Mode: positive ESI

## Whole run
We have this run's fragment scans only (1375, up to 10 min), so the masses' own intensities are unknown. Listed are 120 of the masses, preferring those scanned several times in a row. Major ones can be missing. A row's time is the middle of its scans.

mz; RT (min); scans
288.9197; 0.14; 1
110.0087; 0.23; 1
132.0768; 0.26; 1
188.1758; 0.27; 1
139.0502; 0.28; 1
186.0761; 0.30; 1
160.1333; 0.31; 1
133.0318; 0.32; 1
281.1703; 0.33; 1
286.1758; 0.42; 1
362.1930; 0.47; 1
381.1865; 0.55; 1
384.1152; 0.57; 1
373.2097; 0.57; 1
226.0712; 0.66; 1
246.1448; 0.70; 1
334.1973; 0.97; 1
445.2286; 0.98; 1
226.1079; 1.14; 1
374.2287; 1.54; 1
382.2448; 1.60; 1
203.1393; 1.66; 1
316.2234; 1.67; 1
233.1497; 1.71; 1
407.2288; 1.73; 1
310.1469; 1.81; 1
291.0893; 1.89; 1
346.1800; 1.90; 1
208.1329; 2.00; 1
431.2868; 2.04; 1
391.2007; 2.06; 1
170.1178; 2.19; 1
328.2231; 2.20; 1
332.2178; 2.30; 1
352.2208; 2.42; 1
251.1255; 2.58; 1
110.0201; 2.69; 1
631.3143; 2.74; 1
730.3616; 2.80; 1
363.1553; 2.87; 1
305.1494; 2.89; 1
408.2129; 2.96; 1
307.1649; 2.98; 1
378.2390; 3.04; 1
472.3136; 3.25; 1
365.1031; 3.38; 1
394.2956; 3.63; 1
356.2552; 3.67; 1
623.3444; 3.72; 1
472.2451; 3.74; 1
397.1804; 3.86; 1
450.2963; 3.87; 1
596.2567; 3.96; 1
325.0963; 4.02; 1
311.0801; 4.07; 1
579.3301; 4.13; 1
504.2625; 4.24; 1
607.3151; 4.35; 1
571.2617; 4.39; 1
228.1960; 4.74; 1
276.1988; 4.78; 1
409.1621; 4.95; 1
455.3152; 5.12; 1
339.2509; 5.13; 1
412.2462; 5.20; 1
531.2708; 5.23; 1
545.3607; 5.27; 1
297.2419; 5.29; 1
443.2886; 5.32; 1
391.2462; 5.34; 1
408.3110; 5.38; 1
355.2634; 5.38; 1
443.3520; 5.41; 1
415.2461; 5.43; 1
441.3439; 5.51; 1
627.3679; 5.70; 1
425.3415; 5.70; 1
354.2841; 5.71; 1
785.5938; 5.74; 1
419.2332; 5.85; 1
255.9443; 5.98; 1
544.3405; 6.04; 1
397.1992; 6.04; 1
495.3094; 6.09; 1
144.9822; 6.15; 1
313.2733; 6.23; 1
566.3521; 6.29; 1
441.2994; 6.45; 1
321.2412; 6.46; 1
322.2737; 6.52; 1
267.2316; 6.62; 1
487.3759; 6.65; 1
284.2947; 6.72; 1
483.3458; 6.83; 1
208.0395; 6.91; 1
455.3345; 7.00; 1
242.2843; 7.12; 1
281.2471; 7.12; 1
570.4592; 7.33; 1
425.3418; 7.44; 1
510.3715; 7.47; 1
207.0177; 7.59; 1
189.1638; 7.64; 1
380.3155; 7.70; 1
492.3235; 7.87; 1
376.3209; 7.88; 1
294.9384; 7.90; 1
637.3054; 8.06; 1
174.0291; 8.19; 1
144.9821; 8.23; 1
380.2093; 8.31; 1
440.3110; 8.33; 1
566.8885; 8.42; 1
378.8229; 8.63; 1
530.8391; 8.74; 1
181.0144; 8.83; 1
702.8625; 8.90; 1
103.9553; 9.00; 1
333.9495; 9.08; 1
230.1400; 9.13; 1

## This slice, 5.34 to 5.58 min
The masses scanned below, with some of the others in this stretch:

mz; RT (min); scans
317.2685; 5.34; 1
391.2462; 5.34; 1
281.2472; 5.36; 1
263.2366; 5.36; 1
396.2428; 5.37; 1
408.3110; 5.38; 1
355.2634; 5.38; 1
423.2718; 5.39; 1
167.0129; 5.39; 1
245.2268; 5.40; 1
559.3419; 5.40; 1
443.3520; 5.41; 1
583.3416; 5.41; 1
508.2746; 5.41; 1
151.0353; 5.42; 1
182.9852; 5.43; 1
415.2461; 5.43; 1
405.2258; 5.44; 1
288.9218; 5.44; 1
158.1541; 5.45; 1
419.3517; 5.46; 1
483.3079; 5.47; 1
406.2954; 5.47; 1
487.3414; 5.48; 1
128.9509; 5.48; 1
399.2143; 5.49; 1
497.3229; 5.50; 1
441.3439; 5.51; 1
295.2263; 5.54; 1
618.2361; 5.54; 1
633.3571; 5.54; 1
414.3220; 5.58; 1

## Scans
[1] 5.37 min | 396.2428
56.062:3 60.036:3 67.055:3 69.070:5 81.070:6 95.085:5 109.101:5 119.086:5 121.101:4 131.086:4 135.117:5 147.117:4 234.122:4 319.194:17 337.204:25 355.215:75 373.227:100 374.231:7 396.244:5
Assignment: By mass alone: 109.101 C8H13+, 95.085 C7H11+, 81.070 C6H9+. No confident formula. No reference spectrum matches.

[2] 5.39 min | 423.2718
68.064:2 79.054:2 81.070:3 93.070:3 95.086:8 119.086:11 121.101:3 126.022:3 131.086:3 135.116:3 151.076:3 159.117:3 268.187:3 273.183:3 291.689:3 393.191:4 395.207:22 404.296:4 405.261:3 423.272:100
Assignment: Best ion formula, uncertain: C22H40NaO6+. Estimated probability 0.55.
Peak assignments: 79.054 = C6H7+; 81.070 = C6H9+; 93.070 = C7H9+; 95.086 = C7H11+; 119.086 = C9H11+; 121.101 = C9H13+; 131.086 = C10H11+; 135.116 = C10H15+; 151.076 = C9H11O2+; 159.117 = C12H15+; 273.183 = C16H26NaO2+; 405.261 = C22H38NaO5+ (H2O lost); 423.272 = C22H40NaO6+ (precursor)

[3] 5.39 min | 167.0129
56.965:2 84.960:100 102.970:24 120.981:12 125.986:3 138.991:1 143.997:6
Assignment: Reads as inorganic or metal-containing ion. Estimated probability 0.80.

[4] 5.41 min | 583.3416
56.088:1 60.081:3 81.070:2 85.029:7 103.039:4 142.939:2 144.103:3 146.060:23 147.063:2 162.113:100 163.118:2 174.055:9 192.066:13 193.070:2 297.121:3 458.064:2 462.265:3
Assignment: By mass alone: 162.113 C7H16NO3+, 85.029 C4H5O2+. No confident formula. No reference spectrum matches.

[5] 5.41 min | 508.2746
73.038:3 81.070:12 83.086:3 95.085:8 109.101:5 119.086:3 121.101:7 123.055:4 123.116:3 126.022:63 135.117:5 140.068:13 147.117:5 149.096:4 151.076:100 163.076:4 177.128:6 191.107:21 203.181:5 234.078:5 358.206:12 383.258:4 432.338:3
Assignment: C27H42NO6S+; most likely C27H41NO6S as [M+H]+. No structure assigned. Estimated probability 0.87.
Ranked candidates for C27H41NO6S [M+H]+: CC(=CCCC1(C)CCc2cc(O)c(C)c(C)c2O1)CCC=C(C)CCC(=O)NCCS(=O)(=O)O (in silico): 21%; none of these: 79%
Peak assignments: 81.070 = C6H9+; 95.085 = C7H11+; 109.101 = C8H13+; 121.101 = C9H13+; 126.022 = C2H8NO3S+; 135.117 = C10H15+; 147.117 = C11H15+; 149.096 = C10H13O+; 151.076 = C9H11O2+; 177.128 = C12H17O+; 191.107 = C12H15O2+; 358.206 = C18H32NO4S+

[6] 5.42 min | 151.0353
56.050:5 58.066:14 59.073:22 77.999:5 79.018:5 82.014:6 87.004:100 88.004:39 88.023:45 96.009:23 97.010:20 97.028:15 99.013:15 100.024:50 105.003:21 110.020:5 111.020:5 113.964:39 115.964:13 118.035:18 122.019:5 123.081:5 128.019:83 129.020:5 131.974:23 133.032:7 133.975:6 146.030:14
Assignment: Probably not a sample metabolite as such: magnesium adduct ion, MgC5H7N2O2+. Estimated probability 0.64.

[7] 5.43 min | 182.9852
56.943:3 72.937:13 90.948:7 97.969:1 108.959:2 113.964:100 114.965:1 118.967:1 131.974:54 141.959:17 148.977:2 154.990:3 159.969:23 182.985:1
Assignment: Reads as inorganic or metal-containing ion. Estimated probability 0.80.

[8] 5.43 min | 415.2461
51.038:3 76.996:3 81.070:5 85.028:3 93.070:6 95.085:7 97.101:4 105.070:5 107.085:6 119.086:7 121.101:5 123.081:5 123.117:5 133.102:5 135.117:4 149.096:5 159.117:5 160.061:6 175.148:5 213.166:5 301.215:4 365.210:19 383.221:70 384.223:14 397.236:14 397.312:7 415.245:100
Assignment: C23H36NaO5+; most likely C23H36O5 as [M+Na]+. No structure assigned. Estimated probability 0.92.
Peak assignments: 81.070 = C6H9+; 85.028 = C4H5O2+; 93.070 = C7H9+; 95.085 = C7H11+; 97.101 = C7H13+; 105.070 = C8H9+; 107.085 = C8H11+; 119.086 = C9H11+; 121.101 = C9H13+; 123.081 = C8H11O+; 123.117 = C9H15+; 133.102 = C10H13+; 135.117 = C10H15+; 149.096 = C10H13O+; 159.117 = C12H15+; 175.148 = C13H19+; 383.221 = C22H32NaO4+ (CH4O lost); 397.236 = C23H34NaO4+ (H2O lost); 415.245 = C23H36NaO5+ (precursor)

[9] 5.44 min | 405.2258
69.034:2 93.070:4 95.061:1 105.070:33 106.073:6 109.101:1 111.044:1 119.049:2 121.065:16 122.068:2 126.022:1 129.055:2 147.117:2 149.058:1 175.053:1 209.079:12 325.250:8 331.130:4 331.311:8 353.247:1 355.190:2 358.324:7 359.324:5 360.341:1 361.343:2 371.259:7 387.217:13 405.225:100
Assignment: Mass differences fit H2O to 387.217. By mass alone: 121.065 C8H9O+, 105.070 C8H9+, 93.070 C7H9+, 69.034 C4H5O+. No confident formula. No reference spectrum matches.

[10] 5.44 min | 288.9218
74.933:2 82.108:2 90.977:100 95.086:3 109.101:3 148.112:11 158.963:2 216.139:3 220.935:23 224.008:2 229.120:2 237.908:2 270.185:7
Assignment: Reads as inorganic or metal-containing ion. Estimated probability 0.80.

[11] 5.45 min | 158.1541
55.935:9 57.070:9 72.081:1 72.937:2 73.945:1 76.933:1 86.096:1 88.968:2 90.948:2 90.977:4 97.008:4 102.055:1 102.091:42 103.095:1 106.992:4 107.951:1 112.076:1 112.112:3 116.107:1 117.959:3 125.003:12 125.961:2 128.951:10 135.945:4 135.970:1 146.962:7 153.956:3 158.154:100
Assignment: C9H20NO+; most likely C9H19NO as [M+H]+. No structure assigned.

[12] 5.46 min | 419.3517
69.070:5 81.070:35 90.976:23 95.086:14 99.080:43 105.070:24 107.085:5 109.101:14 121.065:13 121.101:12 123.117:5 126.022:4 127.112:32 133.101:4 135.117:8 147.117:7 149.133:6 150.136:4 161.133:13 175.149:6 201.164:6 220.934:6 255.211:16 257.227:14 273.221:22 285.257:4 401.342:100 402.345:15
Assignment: The ion is C27H47O3+. Estimated probability 1.00.
Peak assignments: 69.070 = C5H9+; 81.070 = C6H9+; 95.086 = C7H11+; 99.080 = C6H11O+; 105.070 = C8H9+; 107.085 = C8H11+; 109.101 = C8H13+; 121.065 = C8H9O+; 121.101 = C9H13+; 123.117 = C9H15+; 127.112 = C8H15O+; 133.101 = C10H13+; 135.117 = C10H15+; 147.117 = C11H15+; 149.133 = C11H17+; 161.133 = C12H17+; 175.149 = C13H19+; 201.164 = C15H21+; 257.227 = C19H29+; 273.221 = C19H29O+; 285.257 = C21H33+; 401.342 = C27H45O2+ (H2O lost)

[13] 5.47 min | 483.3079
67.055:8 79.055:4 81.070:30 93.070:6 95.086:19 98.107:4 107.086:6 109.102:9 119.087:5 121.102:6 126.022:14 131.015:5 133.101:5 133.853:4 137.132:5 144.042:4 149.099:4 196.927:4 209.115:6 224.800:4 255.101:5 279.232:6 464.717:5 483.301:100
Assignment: By mass alone: 137.132 C10H17+, 133.101 C10H13+, 121.102 C9H13+, 109.102 C8H13+, 107.086 C8H11+, 95.086 C7H11+, 93.070 C7H9+, 81.070 C6H9+, 79.055 C6H7+, 67.055 C5H7+. No confident formula. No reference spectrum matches.

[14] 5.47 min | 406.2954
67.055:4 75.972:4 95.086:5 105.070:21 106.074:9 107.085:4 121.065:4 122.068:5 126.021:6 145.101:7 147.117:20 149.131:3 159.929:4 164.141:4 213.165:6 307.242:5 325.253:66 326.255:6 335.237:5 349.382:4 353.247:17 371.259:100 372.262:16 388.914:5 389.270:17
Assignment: Tentatively 3,12-Diketocholanic acid, CC(CCC(=O)O)C1CCC2C3CCC4CC(=O)CCC4(C)C3CC(=O)C12C (C24H36O4, [M+NH4]+). Estimated probability 0.60.
Ranked candidates for C24H36O4 [M+NH4]+: 3,12-Diketocholanic acid, CC(CCC(=O)O)C1CCC2C3CCC4CC(=O)CCC4(C)C3CC(=O)C12C: 60%; 3,7-Diketocholanic acid, CC(CCC(=O)O)C1CCC2C3C(=O)CC4CC(=O)CCC4(C)C3CCC12C: 8%; 3,6-Diketocholanic acid, CC(CCC(=O)O)C1CCC2C3CC(=O)C4CC(=O)CCC4(C)C3CCC12C: 3%; 7,12-Dioxo-5beta-cholan-24-oic acid, CC(CCC(=O)O)C1CCC2C3C(=O)CC4CCCCC4(C)C3CC(=O)C12C: 3%; none of these: 26%
Peak assignments: 67.055 = C5H7+; 95.086 = C7H11+; 105.070 = C8H9+; 121.065 = C8H9O+; 145.101 = C11H13+; 147.117 = C11H15+; 307.242 = C23H31+; 325.253 = C23H33O+; 335.237 = C24H31O+; 353.247 = C24H33O2+ (2 H2O + NH3 lost); 371.259 = C24H35O3+ (H2O + NH3 lost); 389.270 = C24H37O4+ (NH3 lost)

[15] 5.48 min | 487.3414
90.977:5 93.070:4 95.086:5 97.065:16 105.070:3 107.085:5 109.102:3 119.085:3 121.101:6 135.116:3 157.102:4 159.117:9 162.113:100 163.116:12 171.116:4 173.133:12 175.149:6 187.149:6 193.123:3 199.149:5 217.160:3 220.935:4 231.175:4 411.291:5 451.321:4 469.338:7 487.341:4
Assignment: Best ion formula, uncertain: C30H47O5+. Some main peaks are unassigned, so the spectrum may be mixed.

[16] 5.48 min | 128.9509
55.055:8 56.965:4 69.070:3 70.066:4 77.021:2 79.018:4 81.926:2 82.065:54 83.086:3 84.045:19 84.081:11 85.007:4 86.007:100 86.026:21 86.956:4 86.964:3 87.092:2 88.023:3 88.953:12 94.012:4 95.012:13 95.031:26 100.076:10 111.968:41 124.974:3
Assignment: No confident formula. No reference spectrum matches.

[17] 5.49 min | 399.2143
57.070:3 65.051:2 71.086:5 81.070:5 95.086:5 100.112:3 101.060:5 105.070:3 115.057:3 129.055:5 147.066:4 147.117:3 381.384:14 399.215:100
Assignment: Best ion formula, uncertain: C22H32NaO5+. Another ion of the same compound would help confirm this. Estimated probability 0.55.
Peak assignments: 57.070 = C4H9+; 71.086 = C5H11+; 81.070 = C6H9+; 95.086 = C7H11+; 101.060 = C5H9O2+; 105.070 = C8H9+; 129.055 = C6H9O3+; 147.066 = C6H11O4+; 147.117 = C11H15+; 399.215 = C22H32NaO5+ (precursor)

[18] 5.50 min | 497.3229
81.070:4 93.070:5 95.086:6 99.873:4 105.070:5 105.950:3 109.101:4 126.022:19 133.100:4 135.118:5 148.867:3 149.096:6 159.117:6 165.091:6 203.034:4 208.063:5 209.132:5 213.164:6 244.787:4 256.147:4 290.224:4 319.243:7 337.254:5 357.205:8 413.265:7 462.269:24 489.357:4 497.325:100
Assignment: Best ion formula, uncertain: C29H46NaO5+. Another ion of the same compound would help confirm this. Estimated probability 0.78.
Peak assignments: 81.070 = C6H9+; 93.070 = C7H9+; 95.086 = C7H11+; 105.070 = C8H9+; 109.101 = C8H13+; 133.100 = C10H13+; 135.118 = C10H15+; 149.096 = C10H13O+; 159.117 = C12H15+; 165.091 = C10H13O2+; 203.034 = C11H7O4+; 209.132 = C16H17+; 213.164 = C16H21+; 290.224 = C19H30O2+•; 337.254 = C24H33O+; 413.265 = C24H38NaO4+ (C5H8O lost); 497.325 = C29H46NaO5+ (precursor)

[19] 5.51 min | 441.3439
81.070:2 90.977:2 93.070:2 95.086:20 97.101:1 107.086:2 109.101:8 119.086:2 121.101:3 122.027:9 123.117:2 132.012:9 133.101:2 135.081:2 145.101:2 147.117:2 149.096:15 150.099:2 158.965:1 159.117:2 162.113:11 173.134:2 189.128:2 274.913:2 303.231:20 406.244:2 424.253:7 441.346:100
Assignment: By mass alone: 162.113 C7H16NO3+, 159.117 C12H15+, 149.096 C10H13O+, 147.117 C11H15+, 145.101 C11H13+, 135.081 C9H11O+, 133.101 C10H13+, 123.117 C9H15+, 121.101 C9H13+, 119.086 C9H11+, 109.101 C8H13+, 107.086 C8H11+, 97.101 C7H13+, 95.086 C7H11+, 93.070 C7H9+, 81.070 C6H9+. Formula candidates: C23H45N4O4+, score 0.17. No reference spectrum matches.

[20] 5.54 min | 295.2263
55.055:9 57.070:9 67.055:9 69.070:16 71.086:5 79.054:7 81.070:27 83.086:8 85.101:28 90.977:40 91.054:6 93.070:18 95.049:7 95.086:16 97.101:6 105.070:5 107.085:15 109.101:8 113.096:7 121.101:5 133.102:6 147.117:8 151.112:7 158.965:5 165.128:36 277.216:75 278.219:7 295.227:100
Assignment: C18H31O3+; most likely C18H30O3 as [M+H]+. No structure assigned. Estimated probability 0.85.
Peak assignments: 55.055 = C4H7+; 57.070 = C4H9+; 67.055 = C5H7+; 69.070 = C5H9+; 71.086 = C5H11+; 79.054 = C6H7+; 81.070 = C6H9+; 83.086 = C6H11+; 85.101 = C6H13+; 91.054 = C7H7+; 93.070 = C7H9+; 95.049 = C6H7O+; 95.086 = C7H11+; 97.101 = C7H13+; 105.070 = C8H9+; 107.085 = C8H11+; 109.101 = C8H13+; 113.096 = C7H13O+; 121.101 = C9H13+; 133.102 = C10H13+; 147.117 = C11H15+; 151.112 = C10H15O+; 165.128 = C11H17O+; 277.216 = C18H29O2+ (H2O lost); 295.227 = C18H31O3+ (precursor)

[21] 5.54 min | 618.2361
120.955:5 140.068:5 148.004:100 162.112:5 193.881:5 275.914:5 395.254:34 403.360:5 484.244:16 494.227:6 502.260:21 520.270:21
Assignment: Tentatively 3-Sulfocholyltaurine, CC(CCC(=O)NCCS(=O)(=O)O)C1CCC2C3C(O)CC4CC(OS(=O)(=O)O)CCC4(C)C3CC(O)C12C or a related isomer (C26H45NO10S2, [M+Na]+). Estimated probability 0.51.
Ranked candidates for C26H45NO10S2 [M+Na]+: 3-Sulfocholyltaurine, CC(CCC(=O)NCCS(=O)(=O)O)C1CCC2C3C(O)CC4CC(OS(=O)(=O)O)CCC4(C)C3CC(O)C12C: 14%; CC(CCC(=O)NCCS(=O)(=O)O)C1CCC2C3C(OS(=O)(=O)O)CC4CC(O)CCC4(C)C3CC(O)C12C: 9%; CC(CCC(=O)NCCS(=O)(=O)O)C1CCC2C3C(OS(=O)(=O)O)C(O)C4CC(O)CCC4(C)C3CCC12C: 7%; none of these: 70%
Peak assignments: 140.068 = C5H11NNaO2+; 162.112 = C7H16NO3+; 494.227 = C22H40NO7S2+; 502.260 = C25H42O8S+•; 520.270 = C26H43NNaO6S+ (H2O4S lost)

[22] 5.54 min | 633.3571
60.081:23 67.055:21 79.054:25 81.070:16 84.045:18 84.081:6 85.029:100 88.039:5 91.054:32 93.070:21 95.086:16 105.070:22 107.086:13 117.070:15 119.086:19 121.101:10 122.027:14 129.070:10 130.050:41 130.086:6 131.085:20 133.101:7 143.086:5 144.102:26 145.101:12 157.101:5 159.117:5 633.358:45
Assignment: By mass alone: 159.117 C12H15+, 145.101 C11H13+, 144.102 C7H14NO2+, 133.101 C10H13+, 131.085 C10H11+, 130.086 C6H12NO2+, 130.050 C5H8NO3+, 129.070 C10H9+, 121.101 C9H13+, 119.086 C9H11+, 117.070 C9H9+, 107.086 C8H11+, 105.070 C8H9+, 95.086 C7H11+, 93.070 C7H9+, 91.054 C7H7+, 85.029 C4H5O2+, 84.081 C5H10N+, 84.045 C4H6NO+, 81.070 C6H9+, 79.054 C6H7+, 67.055 C5H7+, 60.081 C3H10N+. Often a marker: 91.054 (benzyl or tropylium), 85.029 (the acylcarnitine marker), 84.045 (glutamate or glutamine fragment); isomers are possible. Formula candidates: C34H53N2O7S+, score 0.29. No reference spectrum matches.

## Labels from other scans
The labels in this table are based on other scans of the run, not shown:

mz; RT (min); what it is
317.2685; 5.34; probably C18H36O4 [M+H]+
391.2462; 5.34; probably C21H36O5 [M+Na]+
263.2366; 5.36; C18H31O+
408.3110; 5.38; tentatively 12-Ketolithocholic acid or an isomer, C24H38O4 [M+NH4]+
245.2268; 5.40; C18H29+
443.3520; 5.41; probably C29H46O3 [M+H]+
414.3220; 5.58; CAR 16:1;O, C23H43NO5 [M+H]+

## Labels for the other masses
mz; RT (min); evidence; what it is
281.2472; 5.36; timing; probably [M+H-2H2O]+ of the molecule that gives 317.2685 (C18H36O4)
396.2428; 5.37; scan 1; unknown
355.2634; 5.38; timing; probably [M+H-2H2O]+ of the molecule that gives 408.3110 (tentatively 12-Ketolithocholic acid or an isomer)
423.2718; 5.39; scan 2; tentatively C22H40NaO6+
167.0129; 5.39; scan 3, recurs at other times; probably an inorganic or metal-containing ion (perhaps background, or a peak's tail)
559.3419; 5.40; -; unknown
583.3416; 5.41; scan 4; unknown
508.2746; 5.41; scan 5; probably C27H41NO6S [M+H]+
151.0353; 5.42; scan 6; probably a magnesium adduct ion
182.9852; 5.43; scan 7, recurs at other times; probably an inorganic or metal-containing ion (perhaps background, or a peak's tail)
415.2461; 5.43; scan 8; probably C23H36O5 [M+Na]+
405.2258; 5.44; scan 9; unknown
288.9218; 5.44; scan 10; probably an inorganic or metal-containing ion
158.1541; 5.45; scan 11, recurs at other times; probably C9H19NO [M+H]+ (perhaps background, or a peak's tail)
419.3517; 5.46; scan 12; C27H47O3+
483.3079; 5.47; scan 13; unknown
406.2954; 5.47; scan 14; tentatively 3,12-Diketocholanic acid, C24H36O4 [M+NH4]+
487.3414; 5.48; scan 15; tentatively C30H47O5+ (the spectrum may be mixed)
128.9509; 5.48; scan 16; unknown
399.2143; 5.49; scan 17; tentatively C22H32NaO5+
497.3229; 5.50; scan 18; tentatively C29H46NaO5+
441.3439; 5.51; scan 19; unknown
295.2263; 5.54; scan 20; probably C18H30O3 [M+H]+
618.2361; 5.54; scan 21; tentatively 3-Sulfocholyltaurine or an isomer, C26H45NO10S2 [M+Na]+
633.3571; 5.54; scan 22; unknown

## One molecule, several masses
- At 5.34 min, 2 masses probably come from one molecule, C18H36O4: 317.2685 [M+H]+ and 281.2472 [M+H-2H2O]+.
- At 5.38 min, 2 masses probably come from one molecule, tentatively 12-Ketolithocholic acid or an isomer (C24H38O4): 408.3110 [M+NH4]+ and 355.2634 [M+H-2H2O]+.